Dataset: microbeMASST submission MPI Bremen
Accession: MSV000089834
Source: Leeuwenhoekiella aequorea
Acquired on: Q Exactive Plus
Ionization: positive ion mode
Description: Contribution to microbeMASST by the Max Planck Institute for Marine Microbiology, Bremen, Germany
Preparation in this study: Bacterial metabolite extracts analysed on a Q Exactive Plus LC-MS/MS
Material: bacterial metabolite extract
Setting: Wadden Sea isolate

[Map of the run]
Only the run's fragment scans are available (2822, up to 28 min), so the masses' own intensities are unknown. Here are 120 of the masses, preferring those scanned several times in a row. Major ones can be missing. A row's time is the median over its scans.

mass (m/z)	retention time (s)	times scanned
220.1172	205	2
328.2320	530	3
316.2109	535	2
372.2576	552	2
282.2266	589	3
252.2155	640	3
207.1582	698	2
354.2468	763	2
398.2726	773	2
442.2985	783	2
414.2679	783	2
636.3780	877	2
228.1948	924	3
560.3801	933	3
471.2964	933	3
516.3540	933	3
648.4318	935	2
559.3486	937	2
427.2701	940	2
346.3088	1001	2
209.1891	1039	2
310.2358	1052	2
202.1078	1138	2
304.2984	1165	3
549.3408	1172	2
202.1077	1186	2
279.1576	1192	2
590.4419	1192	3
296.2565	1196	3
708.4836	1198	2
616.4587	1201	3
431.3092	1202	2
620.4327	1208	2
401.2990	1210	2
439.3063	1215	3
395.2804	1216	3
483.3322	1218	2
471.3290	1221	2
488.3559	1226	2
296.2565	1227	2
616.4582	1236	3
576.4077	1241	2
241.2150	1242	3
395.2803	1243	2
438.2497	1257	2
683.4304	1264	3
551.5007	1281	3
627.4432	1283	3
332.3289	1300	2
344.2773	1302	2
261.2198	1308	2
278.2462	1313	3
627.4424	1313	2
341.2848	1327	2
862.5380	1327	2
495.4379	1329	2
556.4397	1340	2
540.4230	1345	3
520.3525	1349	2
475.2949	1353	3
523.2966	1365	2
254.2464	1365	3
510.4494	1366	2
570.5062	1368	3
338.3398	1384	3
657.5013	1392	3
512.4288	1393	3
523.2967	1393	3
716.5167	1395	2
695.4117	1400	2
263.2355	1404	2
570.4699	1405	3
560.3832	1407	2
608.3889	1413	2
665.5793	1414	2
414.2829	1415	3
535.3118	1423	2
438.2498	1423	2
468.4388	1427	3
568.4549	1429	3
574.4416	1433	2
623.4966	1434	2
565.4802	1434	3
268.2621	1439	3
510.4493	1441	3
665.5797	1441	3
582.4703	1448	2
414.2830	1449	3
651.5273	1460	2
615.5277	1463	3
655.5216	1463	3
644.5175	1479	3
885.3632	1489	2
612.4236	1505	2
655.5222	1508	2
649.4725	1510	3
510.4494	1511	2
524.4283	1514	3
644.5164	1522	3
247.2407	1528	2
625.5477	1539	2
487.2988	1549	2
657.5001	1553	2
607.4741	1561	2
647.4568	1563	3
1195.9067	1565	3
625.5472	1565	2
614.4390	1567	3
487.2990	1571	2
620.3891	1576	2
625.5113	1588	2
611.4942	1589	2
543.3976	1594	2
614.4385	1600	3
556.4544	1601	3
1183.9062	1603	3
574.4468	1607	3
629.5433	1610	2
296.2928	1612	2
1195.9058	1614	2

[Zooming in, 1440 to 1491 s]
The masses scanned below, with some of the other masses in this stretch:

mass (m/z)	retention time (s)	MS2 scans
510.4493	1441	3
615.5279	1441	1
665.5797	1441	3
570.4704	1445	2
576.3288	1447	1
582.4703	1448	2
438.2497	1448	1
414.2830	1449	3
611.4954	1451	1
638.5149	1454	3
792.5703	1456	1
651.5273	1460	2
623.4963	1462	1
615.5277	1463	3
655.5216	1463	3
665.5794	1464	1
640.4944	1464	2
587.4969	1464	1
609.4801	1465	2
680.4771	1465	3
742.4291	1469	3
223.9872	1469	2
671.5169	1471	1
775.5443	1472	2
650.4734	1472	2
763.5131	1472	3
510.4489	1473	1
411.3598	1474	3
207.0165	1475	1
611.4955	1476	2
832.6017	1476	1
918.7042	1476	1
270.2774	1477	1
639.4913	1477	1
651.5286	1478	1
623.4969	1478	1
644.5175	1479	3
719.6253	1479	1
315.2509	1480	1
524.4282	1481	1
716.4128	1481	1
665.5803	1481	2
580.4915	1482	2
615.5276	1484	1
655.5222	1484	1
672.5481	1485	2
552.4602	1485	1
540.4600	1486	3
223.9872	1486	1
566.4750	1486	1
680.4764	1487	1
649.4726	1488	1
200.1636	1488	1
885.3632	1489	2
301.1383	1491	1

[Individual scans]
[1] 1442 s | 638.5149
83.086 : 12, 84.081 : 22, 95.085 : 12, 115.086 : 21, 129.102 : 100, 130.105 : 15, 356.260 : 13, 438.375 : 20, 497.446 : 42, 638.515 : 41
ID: Tentative composition C37H69N2O6+. The selected precursor is its M+1 isotope peak.

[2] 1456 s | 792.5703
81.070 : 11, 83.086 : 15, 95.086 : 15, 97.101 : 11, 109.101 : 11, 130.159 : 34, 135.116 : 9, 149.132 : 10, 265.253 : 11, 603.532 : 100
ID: Composition C42H83NO10P+; not identified further.

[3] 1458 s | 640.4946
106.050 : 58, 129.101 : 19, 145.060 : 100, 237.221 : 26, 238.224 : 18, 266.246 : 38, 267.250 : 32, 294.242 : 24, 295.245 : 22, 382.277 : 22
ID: Tentatively CCCCCCCCCC=CCCCCCCCCCC(=O)OC(CCC)CCCCCC(=O)NCC(=O)NC(CO)C(=O)O or a related isomer (C36H66N2O7, [M+H]+). The selected precursor is its M+1 isotope peak.

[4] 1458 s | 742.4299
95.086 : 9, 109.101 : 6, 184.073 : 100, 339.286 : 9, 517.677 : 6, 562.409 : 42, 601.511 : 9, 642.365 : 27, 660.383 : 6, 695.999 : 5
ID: Small ions: 109.101 C8H13+, 95.086 C7H11+.

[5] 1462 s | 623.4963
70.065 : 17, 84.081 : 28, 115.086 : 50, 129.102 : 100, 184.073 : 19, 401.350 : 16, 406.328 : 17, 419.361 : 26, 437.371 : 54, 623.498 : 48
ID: Tentative composition C36H67N2O6+.

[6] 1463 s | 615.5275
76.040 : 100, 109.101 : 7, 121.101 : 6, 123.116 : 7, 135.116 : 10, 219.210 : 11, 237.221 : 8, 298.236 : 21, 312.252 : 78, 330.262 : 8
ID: Ion C35H71N2O6+, likely [M+NH4]+ of C35H67NO6; structure open. Class: Carboxylic acids and derivatives.
Candidates for C35H67NO6 [M+NH4]+, with the chance of each: CC(C)CCCCCCCCCCCC(O)CC(=O)OC(CCCCCCCCCCC(C)C)CC(=O)NCC(=O)O (in silico), p=0.12; CC(C)CCCCCCCCCCCC(CC(=O)NCC(=O)O)OC(=O)CC(O)CCCCCCCCCCC(C)C (in silico), p=0.08; not listed, p=0.80

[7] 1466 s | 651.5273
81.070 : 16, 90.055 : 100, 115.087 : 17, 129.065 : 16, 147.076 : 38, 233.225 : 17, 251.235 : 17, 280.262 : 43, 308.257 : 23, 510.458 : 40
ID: Small ions: 147.076 C5H11N2O3+, 129.065 C5H9N2O2+, 115.087 C5H11N2O+, 90.055 C3H8NO2+, 81.070 C6H9+.

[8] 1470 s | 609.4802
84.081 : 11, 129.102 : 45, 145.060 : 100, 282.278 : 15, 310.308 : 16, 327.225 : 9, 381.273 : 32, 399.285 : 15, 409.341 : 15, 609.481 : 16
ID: Ion C35H65N2O6+, likely [M+H]+ of C35H64N2O6; structure open. This scan alone may not settle the call.

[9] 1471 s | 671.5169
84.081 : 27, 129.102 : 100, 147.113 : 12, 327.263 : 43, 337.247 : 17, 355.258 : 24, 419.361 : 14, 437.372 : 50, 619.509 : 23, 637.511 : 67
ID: Tentative composition C37H71N2O8+. This ion alone may not settle the call.

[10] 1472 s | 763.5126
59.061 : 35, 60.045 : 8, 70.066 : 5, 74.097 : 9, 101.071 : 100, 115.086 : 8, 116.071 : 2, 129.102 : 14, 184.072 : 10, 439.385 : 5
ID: Small ions: 129.102 C6H13N2O+, 115.086 C5H11N2O+, 101.071 C4H9N2O+, 74.097 C4H12N+, 59.061 C2H7N2+.

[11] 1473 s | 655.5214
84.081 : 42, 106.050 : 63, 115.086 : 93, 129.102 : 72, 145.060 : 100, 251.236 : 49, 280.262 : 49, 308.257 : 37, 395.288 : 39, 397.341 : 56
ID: Tentatively CC(C)CCCCCCCCCCCC(=O)OC(CCCCCCCCCCCC(C)C)CC(=O)NCC(=O)NC(CO)C(=O)O or a related isomer (C37H70N2O7, [M+H]+). Class: Carboxylic acids and derivatives.
Candidates for C37H70N2O7 [M+H]+, with the chance of each: CC(C)CCCCCCCCCCCC(=O)OC(CCCCCCCCCCCC(C)C)CC(=O)NCC(=O)NC(CO)C(=O)O, p=0.07; NAGlySer 15:0/17:0, CCCCCCCCCCCCCCC(=O)OC(CCCCCCCC)CCCCCCCC(=O)NCC(=O)NC(CO)C(=O)O, p=0.04; not listed, p=0.89

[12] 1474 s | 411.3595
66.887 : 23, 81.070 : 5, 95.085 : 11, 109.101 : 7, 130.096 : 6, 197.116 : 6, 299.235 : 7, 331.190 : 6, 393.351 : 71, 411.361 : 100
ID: Neutral losses: H2O to 393.351. Ion C29H47O+, likely [M+H]+ of C29H46O; structure open.
Candidates for C29H46O [M+H]+, with the chance of each: 4,4-Dimethylcholesta-8,14,24-trienol, CC(C)=CCCC(C)C1CC=C2C3=C(CCC21C)C1(C)CCC(O)C(C)(C)C1CC3, p=0.39; CC=C(CCC(C)C1CC=C2C3=C(CCC21C)C1(C)CCC(O)CC1CC3)C(C)C, p=0.04; CC(C)CCCC(C)C1C=CC2C3=CCC4C(C)(CCC(O)C4(C)C)C3=CCC21C, p=0.03; not listed, p=0.54

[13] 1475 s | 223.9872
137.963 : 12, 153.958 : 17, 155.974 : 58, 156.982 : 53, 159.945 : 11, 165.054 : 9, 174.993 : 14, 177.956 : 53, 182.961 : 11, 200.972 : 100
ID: Likely inorganic or metal-containing ion.

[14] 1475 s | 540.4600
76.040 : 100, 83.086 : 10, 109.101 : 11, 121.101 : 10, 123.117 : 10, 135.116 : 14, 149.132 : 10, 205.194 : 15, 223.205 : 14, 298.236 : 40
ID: Composition C32H62NO5+; not identified further.

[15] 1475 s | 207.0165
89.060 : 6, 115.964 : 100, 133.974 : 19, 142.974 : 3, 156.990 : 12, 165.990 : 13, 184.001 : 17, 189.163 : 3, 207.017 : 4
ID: Likely inorganic or metal-containing ion.

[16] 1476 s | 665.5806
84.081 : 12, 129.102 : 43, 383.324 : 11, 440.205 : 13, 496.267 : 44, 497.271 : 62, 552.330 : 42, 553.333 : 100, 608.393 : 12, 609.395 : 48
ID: Tentative composition C40H77N2O5+. This scan alone may not settle the call. Much of the strong signal is not assigned to this ion.

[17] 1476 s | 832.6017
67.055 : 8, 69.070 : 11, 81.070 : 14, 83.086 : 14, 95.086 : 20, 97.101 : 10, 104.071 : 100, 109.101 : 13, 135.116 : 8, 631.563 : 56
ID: Small ions: 109.101 C8H13+, 104.071 C4H10NO2+, 95.086 C7H11+, 83.086 C6H11+, 81.070 C6H9+.

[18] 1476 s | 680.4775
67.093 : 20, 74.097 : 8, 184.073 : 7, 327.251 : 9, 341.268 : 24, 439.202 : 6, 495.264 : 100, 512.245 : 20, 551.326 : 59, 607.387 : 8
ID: Tentatively Tris(2,4-di-tert-butylphenyl)phosphate, CC(C)(C)c1ccc(OP(=O)(Oc2ccc(C(C)(C)C)cc2C(C)(C)C)Oc2ccc(C(C)(C)C)cc2C(C)(C)C)c(C(C)(C)C)c1 or a related isomer (C42H63O4P, [M+NH4]+).
Candidates for C42H63O4P [M+NH4]+, with the chance of each: Tris(2,4-di-tert-butylphenyl)phosphate, CC(C)(C)c1ccc(OP(=O)(Oc2ccc(C(C)(C)C)cc2C(C)(C)C)Oc2ccc(C(C)(C)C)cc2C(C)(C)C)c(C(C)(C)C)c1, p=0.35; tris(3,5-ditert-butylphenyl) phosphate, CC(C)(C)c1cc(OP(=O)(Oc2cc(C(C)(C)C)cc(C(C)(C)C)c2)Oc2cc(C(C)(C)C)cc(C(C)(C)C)c2)cc(C(C)(C)C)c1, p=0.04; not listed, p=0.61

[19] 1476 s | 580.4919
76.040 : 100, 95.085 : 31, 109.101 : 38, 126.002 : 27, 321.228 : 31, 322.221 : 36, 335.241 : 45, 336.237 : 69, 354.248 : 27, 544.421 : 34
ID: Small ions: 109.101 C8H13+, 95.085 C7H11+, 76.040 C2H6NO2+.

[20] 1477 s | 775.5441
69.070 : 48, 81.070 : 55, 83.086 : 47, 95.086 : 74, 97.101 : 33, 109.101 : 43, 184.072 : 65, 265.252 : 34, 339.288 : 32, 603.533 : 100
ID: Small ions: 109.101 C8H13+, 95.086 C7H11+, 83.086 C6H11+, 81.070 C6H9+, 69.070 C5H9+.

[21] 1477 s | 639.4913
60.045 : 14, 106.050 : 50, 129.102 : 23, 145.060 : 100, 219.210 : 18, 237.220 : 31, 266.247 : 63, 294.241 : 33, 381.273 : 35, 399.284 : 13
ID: Ion C36H67N2O7+, likely [M+H]+ of C36H66N2O7; structure open. Class: Carboxylic acids and derivatives.

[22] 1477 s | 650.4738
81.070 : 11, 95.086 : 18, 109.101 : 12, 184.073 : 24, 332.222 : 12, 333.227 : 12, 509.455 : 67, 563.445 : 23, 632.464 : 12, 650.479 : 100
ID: Neutral losses: H2O to 632.464. Small ions: 109.101 C8H13+, 95.086 C7H11+, 81.070 C6H9+. Candidate ion formulas, none certain: C34H69NO8P+ 0.72. The first would be C34H68NO8P as [M+H]+.

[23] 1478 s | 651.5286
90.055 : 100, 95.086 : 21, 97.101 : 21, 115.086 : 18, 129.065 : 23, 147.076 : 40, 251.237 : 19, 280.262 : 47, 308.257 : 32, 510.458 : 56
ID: Small ions: 147.076 C5H11N2O3+, 129.065 C5H9N2O2+, 97.101 C7H13+, 95.086 C7H11+, 90.055 C3H8NO2+.

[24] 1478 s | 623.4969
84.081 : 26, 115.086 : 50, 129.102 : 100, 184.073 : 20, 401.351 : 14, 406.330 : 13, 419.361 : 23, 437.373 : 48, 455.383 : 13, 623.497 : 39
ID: Tentative composition C36H67N2O6+.

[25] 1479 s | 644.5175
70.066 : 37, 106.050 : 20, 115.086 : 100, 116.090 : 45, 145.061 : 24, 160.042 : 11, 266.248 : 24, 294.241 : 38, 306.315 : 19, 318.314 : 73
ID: Tentative composition C38H71NNaO5+. This ion alone may not settle the call.

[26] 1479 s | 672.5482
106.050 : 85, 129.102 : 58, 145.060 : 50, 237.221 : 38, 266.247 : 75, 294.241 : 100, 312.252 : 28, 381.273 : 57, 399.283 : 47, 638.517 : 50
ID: Tentatively CCCCCCCCCCCCC(=O)OC(CCCCCCCCCC)CCCCCCCC(=O)NCC(=O)NC(CO)C(=O)O or a related isomer (C37H70N2O7, [M+NH4]+). Class: Carboxylic acids and derivatives.

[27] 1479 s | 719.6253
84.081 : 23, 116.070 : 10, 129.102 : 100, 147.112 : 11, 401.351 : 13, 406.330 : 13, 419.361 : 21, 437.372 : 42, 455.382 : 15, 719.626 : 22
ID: Tentatively CCCCCCCC=CCCCCCCCC(=O)OC(CCCC=CCCCCCCCC)CCCCCCCC(=O)NC(CCCN)C(=O)O or a related isomer (C44H82N2O5, [M+H]+). Class: Carboxylic acids and derivatives.

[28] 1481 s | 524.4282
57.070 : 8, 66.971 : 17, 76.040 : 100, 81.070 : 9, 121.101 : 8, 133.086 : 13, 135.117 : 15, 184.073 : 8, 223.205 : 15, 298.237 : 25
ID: Tentatively CCCCC=CCCCCCCCC(=O)OC(CCCCCCC)CCCCCCC(=O)NCC(=O)O or a related isomer (C31H57NO5, [M+H]+).
Candidates for C31H57NO5 [M+H]+, with the chance of each: CCCCC=CCCCCCCCC(=O)OC(CCCCCCC)CCCCCCC(=O)NCC(=O)O, p=0.21; CCCCCC=CCCCCCCCC(=O)OC(CCCCCC)CCCCCCC(=O)NCC(=O)O, p=0.08; not listed, p=0.71

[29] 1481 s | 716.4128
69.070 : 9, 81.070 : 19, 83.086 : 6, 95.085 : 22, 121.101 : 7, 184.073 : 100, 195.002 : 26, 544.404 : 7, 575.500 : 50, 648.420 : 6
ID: Small ions: 121.101 C9H13+, 95.085 C7H11+, 83.086 C6H11+, 81.070 C6H9+, 69.070 C5H9+.

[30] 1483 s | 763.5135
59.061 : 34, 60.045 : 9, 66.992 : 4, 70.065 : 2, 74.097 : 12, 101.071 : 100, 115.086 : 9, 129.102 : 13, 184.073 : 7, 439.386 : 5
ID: Small ions: 129.102 C6H13N2O+, 115.086 C5H11N2O+, 101.071 C4H9N2O+, 74.097 C4H12N+, 60.045 C2H6NO+.

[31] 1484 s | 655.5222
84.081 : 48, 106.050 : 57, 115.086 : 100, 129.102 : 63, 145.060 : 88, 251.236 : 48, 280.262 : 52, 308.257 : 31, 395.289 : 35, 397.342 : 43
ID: Tentatively CC(C)CCCCCCCCCCCC(=O)OC(CCCCCCCCCCCC(C)C)CC(=O)NCC(=O)NC(CO)C(=O)O or a related isomer (C37H70N2O7, [M+H]+).
Candidates for C37H70N2O7 [M+H]+, with the chance of each: CC(C)CCCCCCCCCCCC(=O)OC(CCCCCCCCCCCC(C)C)CC(=O)NCC(=O)NC(CO)C(=O)O, p=0.07; NAGlySer 15:0/17:0, CCCCCCCCCCCCCCC(=O)OC(CCCCCCCC)CCCCCCCC(=O)NCC(=O)NC(CO)C(=O)O, p=0.04; not listed, p=0.89

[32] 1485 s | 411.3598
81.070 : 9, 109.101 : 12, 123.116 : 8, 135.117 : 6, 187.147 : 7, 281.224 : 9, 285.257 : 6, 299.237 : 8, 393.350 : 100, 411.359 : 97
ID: Composition C29H47O+; not identified further. Class: Steroids and steroid derivatives.

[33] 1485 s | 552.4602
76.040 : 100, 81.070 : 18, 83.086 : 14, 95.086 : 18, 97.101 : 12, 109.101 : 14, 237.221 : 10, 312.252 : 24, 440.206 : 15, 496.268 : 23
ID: Ion C33H62NO5+, likely [M+H]+ of C33H61NO5; structure open. Class: Carboxylic acids and derivatives.
Candidates for C33H61NO5 [M+H]+, with the chance of each: CC(C)CCCCCCCC=CCCC(=O)OC(CCCCCCCCCCC(C)C)CC(=O)NCC(=O)O, p=0.18; 2-[8-[(Z)-pentadec-9-enoyl]oxyhexadecanoylamino]acetic acid, CCCCCC=CCCCCCCCC(=O)OC(CCCCCCCC)CCCCCCC(=O)NCC(=O)O, p=0.06; 2-[8-[(Z)-hexadec-9-enoyl]oxypentadecanoylamino]acetic acid, CCCCCCC=CCCCCCCCC(=O)OC(CCCCCCC)CCCCCCC(=O)NCC(=O)O, p=0.03; not listed, p=0.73

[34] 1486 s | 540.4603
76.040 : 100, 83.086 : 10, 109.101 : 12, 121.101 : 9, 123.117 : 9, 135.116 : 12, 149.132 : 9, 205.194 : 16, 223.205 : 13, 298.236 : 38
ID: Tentatively CC(C)CCCCCCCCCCCC(=O)OC(CCCCCCCCCC(C)C)CC(=O)NCC(=O)O or a related isomer (C32H61NO5, [M+H]+). Class: Carboxylic acids and derivatives.
Candidates for C32H61NO5 [M+H]+, with the chance of each: CC(C)CCCCCCCCCCCC(=O)OC(CCCCCCCCCC(C)C)CC(=O)NCC(=O)O, p=0.13; 2-(8-pentadecanoyloxypentadecanoylamino)acetic acid, CCCCCCCCCCCCCCC(=O)OC(CCCCCCC)CCCCCCC(=O)NCC(=O)O, p=0.08; 2-(8-tetradecanoyloxyhexadecanoylamino)acetic acid, CCCCCCCCCCCCCC(=O)OC(CCCCCCCC)CCCCCCC(=O)NCC(=O)O, p=0.05; CC(C)CCCCCCCCCCC(=O)OC(CCCCCCCCCCC(C)C)CC(=O)NCC(=O)O, p=0.04; not listed, p=0.70

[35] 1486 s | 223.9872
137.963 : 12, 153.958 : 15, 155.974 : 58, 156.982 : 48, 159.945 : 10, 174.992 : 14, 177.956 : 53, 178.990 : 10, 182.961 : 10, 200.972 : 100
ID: Likely inorganic or metal-containing ion.

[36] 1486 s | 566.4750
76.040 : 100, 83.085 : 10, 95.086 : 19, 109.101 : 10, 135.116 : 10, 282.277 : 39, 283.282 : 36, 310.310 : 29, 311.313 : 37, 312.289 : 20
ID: Ion C34H64NO5+, likely [M+H]+ of C34H63NO5; structure open.
Candidates for C34H63NO5 [M+H]+, with the chance of each: CC(C)CCCCCCCC=CCCC(=O)OC(CCCCCCCCCCCC(C)C)CC(=O)NCC(=O)O, p=0.21; CCCCCC=CCCCCCCCC(=O)OC(CCCCCCCC)CCCCCCCC(=O)NCC(=O)O, p=0.07; 2-[8-[(Z)-hexadec-9-enoyl]oxyhexadecanoylamino]acetic acid, CCCCCCC=CCCCCCCCC(=O)OC(CCCCCCCC)CCCCCCC(=O)NCC(=O)O, p=0.03; not listed, p=0.69

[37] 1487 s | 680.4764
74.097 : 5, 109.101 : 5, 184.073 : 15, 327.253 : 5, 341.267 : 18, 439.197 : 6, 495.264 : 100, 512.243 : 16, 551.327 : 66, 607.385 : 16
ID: Tentatively Tris(2,4-di-tert-butylphenyl)phosphate, CC(C)(C)c1ccc(OP(=O)(Oc2ccc(C(C)(C)C)cc2C(C)(C)C)Oc2ccc(C(C)(C)C)cc2C(C)(C)C)c(C(C)(C)C)c1 or a related isomer (C42H63O4P, [M+NH4]+).
Candidates for C42H63O4P [M+NH4]+, with the chance of each: Tris(2,4-di-tert-butylphenyl)phosphate, CC(C)(C)c1ccc(OP(=O)(Oc2ccc(C(C)(C)C)cc2C(C)(C)C)Oc2ccc(C(C)(C)C)cc2C(C)(C)C)c(C(C)(C)C)c1, p=0.36; tris(3,5-ditert-butylphenyl) phosphate, CC(C)(C)c1cc(OP(=O)(Oc2cc(C(C)(C)C)cc(C(C)(C)C)c2)Oc2cc(C(C)(C)C)cc(C(C)(C)C)c2)cc(C(C)(C)C)c1, p=0.04; not listed, p=0.60

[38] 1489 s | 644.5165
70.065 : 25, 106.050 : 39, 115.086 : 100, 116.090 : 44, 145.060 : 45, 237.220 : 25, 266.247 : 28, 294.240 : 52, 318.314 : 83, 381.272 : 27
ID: Tentative composition C38H71NNaO5+. This ion alone may not settle the call.

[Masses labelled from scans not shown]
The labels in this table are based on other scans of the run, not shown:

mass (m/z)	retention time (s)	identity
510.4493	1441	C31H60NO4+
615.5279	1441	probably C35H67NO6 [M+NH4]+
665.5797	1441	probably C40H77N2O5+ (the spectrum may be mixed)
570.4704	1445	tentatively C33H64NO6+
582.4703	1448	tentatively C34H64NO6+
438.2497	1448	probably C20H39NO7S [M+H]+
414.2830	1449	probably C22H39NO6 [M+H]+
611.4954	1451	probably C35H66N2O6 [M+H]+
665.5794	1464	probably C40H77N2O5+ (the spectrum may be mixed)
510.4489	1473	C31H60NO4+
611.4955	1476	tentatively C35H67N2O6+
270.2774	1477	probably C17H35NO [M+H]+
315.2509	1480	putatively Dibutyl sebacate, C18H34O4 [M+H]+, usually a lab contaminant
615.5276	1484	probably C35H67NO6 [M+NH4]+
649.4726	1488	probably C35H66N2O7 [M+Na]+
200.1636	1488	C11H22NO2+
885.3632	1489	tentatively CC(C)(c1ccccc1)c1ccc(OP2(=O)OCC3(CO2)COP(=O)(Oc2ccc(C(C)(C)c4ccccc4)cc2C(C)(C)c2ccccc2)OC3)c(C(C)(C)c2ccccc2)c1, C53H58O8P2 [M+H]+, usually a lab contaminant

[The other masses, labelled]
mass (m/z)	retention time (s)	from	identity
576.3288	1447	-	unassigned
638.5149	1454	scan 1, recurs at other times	perhaps an isotope peak of C37H69N2O6+ (perhaps background, or a peak's tail)
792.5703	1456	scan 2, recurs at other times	C42H83NO10P+ (perhaps background, or a peak's tail)
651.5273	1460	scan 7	unassigned
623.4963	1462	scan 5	tentatively C36H67N2O6+
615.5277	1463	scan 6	probably C35H67NO6 [M+NH4]+
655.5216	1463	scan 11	tentatively CC(C)CCCCCCCCCCCC(=O)OC(CCCCCCCCCCCC(C)C)CC(=O)NCC(=O)NC(CO)C(=O)O or an isomer, C37H70N2O7 [M+H]+
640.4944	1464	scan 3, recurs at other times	perhaps an isotope peak of C36H67N2O7+ (perhaps background, or a peak's tail)
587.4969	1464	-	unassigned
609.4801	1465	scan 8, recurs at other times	probably C35H64N2O6 [M+H]+ (perhaps background, or a peak's tail)
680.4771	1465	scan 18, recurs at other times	tentatively Tris(2,4-di-tert-butylphenyl)phosphate or an isomer, C42H63O4P [M+NH4]+, usually a lab contaminant (perhaps background, or a peak's tail)
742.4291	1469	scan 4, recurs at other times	unassigned (perhaps background, or a peak's tail)
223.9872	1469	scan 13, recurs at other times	probably an inorganic or metal-containing ion (perhaps background, or a peak's tail)
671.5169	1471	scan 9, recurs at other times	tentatively C37H71N2O8+ (perhaps background, or a peak's tail)
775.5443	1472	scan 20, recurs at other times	unassigned (perhaps background, or a peak's tail)
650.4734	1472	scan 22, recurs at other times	unassigned (perhaps background, or a peak's tail)
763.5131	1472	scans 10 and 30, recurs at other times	unassigned (perhaps background, or a peak's tail)
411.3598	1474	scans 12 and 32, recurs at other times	probably C29H46O [M+H]+ (perhaps background, or a peak's tail)
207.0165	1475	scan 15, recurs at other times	probably an inorganic or metal-containing ion (perhaps background, or a peak's tail)
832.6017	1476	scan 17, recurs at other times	unassigned (perhaps background, or a peak's tail)
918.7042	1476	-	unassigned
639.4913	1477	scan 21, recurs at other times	probably C36H66N2O7 [M+H]+ (perhaps background, or a peak's tail)
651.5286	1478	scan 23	unassigned
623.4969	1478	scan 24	tentatively C36H67N2O6+
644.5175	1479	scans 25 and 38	tentatively C38H71NNaO5+
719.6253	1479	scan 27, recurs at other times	tentatively CCCCCCCC=CCCCCCCCC(=O)OC(CCCC=CCCCCCCCC)CCCCCCCC(=O)NC(CCCN)C(=O)O or an isomer, C44H82N2O5 [M+H]+ (perhaps background, or a peak's tail)
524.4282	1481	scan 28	tentatively CCCCC=CCCCCCCCC(=O)OC(CCCCCCC)CCCCCCC(=O)NCC(=O)O or an isomer, C31H57NO5 [M+H]+
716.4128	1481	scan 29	unassigned
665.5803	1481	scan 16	tentatively C40H77N2O5+ (the spectrum may be mixed)
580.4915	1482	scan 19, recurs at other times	unassigned (perhaps background, or a peak's tail)
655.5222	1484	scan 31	tentatively CC(C)CCCCCCCCCCCC(=O)OC(CCCCCCCCCCCC(C)C)CC(=O)NCC(=O)NC(CO)C(=O)O or an isomer, C37H70N2O7 [M+H]+
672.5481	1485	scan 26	tentatively CCCCCCCCCCCCC(=O)OC(CCCCCCCCCC)CCCCCCCC(=O)NCC(=O)NC(CO)C(=O)O or an isomer, C37H70N2O7 [M+NH4]+
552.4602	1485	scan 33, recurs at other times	probably C33H61NO5 [M+H]+ (perhaps background, or a peak's tail)
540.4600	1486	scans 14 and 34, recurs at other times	tentatively CC(C)CCCCCCCCCCCC(=O)OC(CCCCCCCCCC(C)C)CC(=O)NCC(=O)O or an isomer, C32H61NO5 [M+H]+ (perhaps background, or a peak's tail)
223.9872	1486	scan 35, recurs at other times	probably an inorganic or metal-containing ion (perhaps background, or a peak's tail)
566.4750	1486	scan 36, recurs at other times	probably C34H63NO5 [M+H]+ (perhaps background, or a peak's tail)
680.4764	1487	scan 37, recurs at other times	tentatively Tris(2,4-di-tert-butylphenyl)phosphate or an isomer, C42H63O4P [M+NH4]+, usually a lab contaminant (perhaps background, or a peak's tail)
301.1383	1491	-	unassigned